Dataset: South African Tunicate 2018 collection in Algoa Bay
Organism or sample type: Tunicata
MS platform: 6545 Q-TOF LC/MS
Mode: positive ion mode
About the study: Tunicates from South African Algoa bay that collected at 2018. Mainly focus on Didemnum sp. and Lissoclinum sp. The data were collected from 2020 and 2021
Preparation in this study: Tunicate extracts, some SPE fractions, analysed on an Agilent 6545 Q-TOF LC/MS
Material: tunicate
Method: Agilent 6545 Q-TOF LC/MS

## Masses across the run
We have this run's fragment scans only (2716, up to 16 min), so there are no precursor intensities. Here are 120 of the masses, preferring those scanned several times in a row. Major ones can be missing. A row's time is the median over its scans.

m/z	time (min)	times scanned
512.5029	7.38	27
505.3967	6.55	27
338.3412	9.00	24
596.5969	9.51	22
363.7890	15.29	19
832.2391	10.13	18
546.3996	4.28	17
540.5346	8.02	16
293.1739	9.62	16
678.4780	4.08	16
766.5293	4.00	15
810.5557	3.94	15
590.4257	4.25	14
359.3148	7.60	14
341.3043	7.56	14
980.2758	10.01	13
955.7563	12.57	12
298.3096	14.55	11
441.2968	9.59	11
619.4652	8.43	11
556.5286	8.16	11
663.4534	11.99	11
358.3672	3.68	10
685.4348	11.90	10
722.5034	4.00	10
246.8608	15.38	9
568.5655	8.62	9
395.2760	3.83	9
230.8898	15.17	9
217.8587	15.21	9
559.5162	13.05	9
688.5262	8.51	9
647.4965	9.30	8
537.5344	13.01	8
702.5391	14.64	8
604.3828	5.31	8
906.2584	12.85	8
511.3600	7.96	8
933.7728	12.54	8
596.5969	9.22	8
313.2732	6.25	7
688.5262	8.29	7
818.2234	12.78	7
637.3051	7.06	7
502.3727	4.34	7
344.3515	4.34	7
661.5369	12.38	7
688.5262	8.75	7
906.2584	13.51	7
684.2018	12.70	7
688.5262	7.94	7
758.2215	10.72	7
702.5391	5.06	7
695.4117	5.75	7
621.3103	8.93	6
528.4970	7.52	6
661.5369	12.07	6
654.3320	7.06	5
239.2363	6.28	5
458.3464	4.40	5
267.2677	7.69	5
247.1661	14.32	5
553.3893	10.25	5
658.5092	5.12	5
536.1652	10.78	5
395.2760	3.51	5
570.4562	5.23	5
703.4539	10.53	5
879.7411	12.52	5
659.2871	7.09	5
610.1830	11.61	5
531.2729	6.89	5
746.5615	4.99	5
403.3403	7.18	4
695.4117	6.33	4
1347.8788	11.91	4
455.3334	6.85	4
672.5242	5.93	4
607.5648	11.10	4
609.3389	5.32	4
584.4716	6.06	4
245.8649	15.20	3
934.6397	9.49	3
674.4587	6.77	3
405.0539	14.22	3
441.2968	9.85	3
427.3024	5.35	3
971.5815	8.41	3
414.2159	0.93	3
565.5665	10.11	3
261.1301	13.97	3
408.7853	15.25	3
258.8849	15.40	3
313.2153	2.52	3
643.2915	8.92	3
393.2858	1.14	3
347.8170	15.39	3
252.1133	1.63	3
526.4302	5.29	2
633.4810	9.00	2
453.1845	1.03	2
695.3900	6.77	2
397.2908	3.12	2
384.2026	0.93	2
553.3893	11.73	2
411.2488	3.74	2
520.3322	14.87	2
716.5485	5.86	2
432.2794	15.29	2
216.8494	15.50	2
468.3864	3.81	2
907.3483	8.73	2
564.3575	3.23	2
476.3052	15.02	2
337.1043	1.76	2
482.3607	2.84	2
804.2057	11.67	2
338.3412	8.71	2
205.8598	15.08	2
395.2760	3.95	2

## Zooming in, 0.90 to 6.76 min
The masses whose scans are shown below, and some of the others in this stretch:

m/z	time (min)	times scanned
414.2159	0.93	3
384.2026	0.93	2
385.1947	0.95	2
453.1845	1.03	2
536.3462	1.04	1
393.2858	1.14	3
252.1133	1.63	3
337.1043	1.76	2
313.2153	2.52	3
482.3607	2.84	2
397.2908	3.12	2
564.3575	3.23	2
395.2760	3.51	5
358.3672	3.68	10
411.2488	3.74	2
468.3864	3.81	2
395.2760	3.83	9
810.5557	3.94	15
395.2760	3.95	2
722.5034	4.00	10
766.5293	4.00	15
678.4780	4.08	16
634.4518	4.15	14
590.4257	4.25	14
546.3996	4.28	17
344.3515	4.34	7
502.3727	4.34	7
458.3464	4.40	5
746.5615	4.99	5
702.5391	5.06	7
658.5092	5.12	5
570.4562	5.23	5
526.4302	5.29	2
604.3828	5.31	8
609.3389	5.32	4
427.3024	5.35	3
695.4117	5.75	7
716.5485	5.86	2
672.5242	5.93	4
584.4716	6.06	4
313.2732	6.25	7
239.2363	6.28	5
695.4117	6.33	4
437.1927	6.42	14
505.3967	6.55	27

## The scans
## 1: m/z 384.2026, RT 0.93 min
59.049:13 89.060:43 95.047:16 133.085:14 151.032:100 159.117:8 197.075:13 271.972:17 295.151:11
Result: Fragments with one fitting formula: 159.117 C12H15+, 89.060 C4H9O2+, 59.049 C3H7O+.

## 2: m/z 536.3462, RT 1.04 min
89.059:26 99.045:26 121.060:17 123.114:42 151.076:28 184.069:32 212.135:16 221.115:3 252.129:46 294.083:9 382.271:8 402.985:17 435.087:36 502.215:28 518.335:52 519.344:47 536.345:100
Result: Neutral losses: H2O to 518.335. Fragments with one fitting formula: 99.045 C5H7O2+, 89.059 C4H9O2+.

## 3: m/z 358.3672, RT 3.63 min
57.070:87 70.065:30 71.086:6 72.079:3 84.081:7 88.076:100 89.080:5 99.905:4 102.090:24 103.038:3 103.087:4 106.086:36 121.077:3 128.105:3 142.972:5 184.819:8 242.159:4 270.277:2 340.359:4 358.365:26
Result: Composition C22H48NO2+; not identified further.
Peak assignments: 57.070 C4H9+; 71.086 C5H11+; 340.359 C22H46NO+; 358.365 C22H48NO2+ (precursor)

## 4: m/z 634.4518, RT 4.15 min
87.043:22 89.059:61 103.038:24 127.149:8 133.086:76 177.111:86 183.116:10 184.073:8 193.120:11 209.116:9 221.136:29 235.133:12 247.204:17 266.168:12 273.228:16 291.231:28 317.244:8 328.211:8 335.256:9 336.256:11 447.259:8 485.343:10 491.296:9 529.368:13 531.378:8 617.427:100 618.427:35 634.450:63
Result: [M+NH4]+ of C33H60O10: Nonoxynol-9, CCCCCCCCCc1ccc(OCCOCCOCCOCCOCCOCCOCCOCCOCCO)cc1, or an isomer much like it.
Peak assignments: 87.043 C4H7O2+; 89.059 C4H9O2+; 127.149 C9H19+; 133.086 C6H13O3+; 177.111 C8H17O4+; 183.116 C14H15+; 209.116 C12H17O3+; 235.133 C14H19O3+; 291.231 C19H31O2+; 328.211 C17H30NO5+; 335.256 C21H35O3+; 447.259 C22H39O9+; 617.427 C33H61O10+; 634.450 C33H64NO10+ (precursor)
Chance of each structure for C33H60O10 [M+NH4]+: Nonoxynol-9, CCCCCCCCCc1ccc(OCCOCCOCCOCCOCCOCCOCCOCCOCCO)cc1 28%; CCCCCCC(C)(C)c1ccc(OCCOCCOCCOCCOCCOCCOCCOCCOCCO)cc1 7%; CCC(C)CC(C)(CC)c1ccc(OCCOCCOCCOCCOCCOCCOCCOCCOCCO)cc1 3%; other 62%

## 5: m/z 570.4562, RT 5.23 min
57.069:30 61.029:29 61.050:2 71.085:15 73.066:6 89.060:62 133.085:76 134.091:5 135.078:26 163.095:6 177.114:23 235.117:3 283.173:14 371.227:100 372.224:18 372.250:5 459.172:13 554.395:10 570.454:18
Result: Composition C29H64NO9+; not identified further. Class: Organooxygen compounds.
Peak assignments: 57.069 C4H9+; 61.029 C2H5O2+; 71.085 C5H11+; 89.060 C4H9O2+; 133.085 C6H13O3+; 163.095 C7H15O4+; 177.114 C11H15NO+•; 283.173 C12H27O7+; 371.227 C16H35O9+; 372.224 C15H34NO9+; 570.454 C29H64NO9+ (precursor)

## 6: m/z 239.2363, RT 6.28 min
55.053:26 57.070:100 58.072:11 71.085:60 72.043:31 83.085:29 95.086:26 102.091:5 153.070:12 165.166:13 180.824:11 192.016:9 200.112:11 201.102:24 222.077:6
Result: Composition C16H31O+; not identified further.
Peak assignments: 55.053 C4H7+; 57.070 C4H9+; 71.085 C5H11+; 83.085 C6H11+; 95.086 C7H11+

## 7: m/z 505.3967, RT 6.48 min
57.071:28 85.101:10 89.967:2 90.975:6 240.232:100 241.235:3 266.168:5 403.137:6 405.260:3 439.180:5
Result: Fragments with one fitting formula: 85.101 C6H13+, 57.071 C4H9+.

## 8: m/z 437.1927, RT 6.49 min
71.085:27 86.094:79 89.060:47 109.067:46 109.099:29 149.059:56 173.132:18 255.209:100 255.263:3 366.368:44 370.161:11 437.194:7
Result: Tentative composition C24H30NaO6+. This scan alone may not settle the call.

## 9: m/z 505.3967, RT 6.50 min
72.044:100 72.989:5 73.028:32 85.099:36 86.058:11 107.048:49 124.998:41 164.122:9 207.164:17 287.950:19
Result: Fragments with one fitting formula: 73.028 C3H5O2+, 72.044 C3H6NO+.

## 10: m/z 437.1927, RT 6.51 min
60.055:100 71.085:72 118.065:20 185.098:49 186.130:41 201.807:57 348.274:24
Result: Tentative composition C24H30NaO6+. This scan alone may not settle the call. Much of the strong signal is not assigned to this ion.

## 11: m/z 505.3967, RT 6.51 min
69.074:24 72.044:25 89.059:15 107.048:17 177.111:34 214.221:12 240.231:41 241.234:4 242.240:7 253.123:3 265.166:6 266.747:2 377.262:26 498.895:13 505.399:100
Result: Fragments with one fitting formula: 89.059 C4H9O2+, 72.044 C3H6NO+.

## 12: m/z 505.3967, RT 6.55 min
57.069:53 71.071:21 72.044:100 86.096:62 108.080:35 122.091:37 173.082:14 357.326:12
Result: Fragments with one fitting formula: 86.096 C5H12N+, 72.044 C3H6NO+, 57.069 C4H9+.

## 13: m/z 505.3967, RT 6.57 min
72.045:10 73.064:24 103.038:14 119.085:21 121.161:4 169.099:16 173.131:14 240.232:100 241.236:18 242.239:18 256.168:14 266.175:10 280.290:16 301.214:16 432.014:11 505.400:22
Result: Fragments with one fitting formula: 119.085 C9H11+, 72.045 C3H6NO+.

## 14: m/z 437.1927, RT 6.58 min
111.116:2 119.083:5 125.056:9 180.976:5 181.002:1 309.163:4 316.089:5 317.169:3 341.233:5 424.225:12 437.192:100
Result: Tentative composition C24H30NaO6+. This scan alone may not settle the call.

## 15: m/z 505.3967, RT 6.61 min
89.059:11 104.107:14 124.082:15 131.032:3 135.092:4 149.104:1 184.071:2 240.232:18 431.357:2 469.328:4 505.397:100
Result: Fragments with one fitting formula: 135.092 C8H11N2+, 104.107 C5H14NO+, 89.059 C4H9O2+.

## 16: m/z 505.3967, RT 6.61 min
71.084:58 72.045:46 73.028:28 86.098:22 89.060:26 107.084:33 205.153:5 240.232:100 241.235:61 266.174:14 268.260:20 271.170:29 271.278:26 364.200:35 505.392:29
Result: Fragments with one fitting formula: 89.060 C4H9O2+, 73.028 C3H5O2+.

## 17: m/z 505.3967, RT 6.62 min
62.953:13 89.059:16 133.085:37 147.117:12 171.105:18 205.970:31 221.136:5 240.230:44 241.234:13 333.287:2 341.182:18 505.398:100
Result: Fragments with one fitting formula: 147.117 C11H15+, 89.059 C4H9O2+.

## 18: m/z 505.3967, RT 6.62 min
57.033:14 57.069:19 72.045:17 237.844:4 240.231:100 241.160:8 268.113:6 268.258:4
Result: Fragments with one fitting formula: 72.045 C3H6NO+, 57.069 C4H9+, 57.033 C3H5O+.

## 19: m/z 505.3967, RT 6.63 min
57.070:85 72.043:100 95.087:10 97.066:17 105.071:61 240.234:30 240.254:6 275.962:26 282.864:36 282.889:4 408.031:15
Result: Fragments with one fitting formula: 105.071 C8H9+, 57.070 C4H9+.

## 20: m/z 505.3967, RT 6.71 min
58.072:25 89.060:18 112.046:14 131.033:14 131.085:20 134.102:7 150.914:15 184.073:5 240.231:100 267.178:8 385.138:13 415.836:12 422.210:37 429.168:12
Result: Fragments with one fitting formula: 131.085 C10H11+, 89.060 C4H9O2+.

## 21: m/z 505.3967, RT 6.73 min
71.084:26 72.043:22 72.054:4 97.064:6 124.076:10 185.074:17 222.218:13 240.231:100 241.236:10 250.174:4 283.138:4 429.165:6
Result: Fragments with one fitting formula: 124.076 C7H10NO+, 72.043 C3H6NO+.

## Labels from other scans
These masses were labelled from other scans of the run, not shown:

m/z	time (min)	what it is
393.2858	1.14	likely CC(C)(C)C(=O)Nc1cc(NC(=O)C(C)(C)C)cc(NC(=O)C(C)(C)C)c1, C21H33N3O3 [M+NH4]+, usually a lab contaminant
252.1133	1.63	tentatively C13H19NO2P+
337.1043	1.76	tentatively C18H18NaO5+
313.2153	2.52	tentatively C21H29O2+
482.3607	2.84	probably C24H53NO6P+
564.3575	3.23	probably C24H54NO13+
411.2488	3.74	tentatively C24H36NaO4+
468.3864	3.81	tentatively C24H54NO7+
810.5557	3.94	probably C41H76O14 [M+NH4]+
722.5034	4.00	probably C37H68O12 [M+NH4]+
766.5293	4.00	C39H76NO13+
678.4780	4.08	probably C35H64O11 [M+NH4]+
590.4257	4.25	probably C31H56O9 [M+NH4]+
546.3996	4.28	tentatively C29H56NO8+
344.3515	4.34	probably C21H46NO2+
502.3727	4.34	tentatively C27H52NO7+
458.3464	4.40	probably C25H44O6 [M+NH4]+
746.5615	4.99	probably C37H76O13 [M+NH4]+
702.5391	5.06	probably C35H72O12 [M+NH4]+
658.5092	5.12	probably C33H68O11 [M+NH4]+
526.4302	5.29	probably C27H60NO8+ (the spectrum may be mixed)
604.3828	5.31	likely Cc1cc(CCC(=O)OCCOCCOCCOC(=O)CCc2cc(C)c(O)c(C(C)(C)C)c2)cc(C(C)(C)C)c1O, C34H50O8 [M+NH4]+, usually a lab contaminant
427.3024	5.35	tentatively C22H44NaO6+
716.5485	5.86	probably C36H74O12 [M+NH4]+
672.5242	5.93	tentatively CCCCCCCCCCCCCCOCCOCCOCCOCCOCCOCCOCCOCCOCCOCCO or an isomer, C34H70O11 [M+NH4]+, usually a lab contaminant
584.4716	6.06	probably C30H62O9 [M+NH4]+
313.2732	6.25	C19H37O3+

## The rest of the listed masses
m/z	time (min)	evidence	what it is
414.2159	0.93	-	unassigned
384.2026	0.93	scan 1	unassigned
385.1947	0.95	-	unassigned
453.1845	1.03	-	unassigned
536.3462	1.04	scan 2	unassigned
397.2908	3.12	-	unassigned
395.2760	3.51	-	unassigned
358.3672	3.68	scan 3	C22H48NO2+
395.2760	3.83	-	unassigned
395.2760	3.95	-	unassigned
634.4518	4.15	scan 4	Nonoxynol-9 or an isomer, C33H60O10 [M+NH4]+, usually a lab contaminant
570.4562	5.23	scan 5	C29H64NO9+
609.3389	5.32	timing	probably [M+Na]+ of the molecule that gives 604.3828 (C34H50O8), usually a lab contaminant
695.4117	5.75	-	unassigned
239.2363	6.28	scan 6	C16H31O+
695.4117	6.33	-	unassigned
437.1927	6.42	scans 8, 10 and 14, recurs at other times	tentatively C24H30NaO6+ (perhaps background, or a peak's tail)
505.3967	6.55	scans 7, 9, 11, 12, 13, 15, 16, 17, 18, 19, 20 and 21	unassigned

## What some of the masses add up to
- At 5.31 min, 2 masses probably come from one molecule, likely Cc1cc(CCC(=O)OCCOCCOCCOC(=O)CCc2cc(C)c(O)c(C(C)(C)C)c2)cc(C(C)(C)C)c1O (C34H50O8), usually a lab contaminant: 604.3828 [M+NH4]+ and 609.3389 [M+Na]+.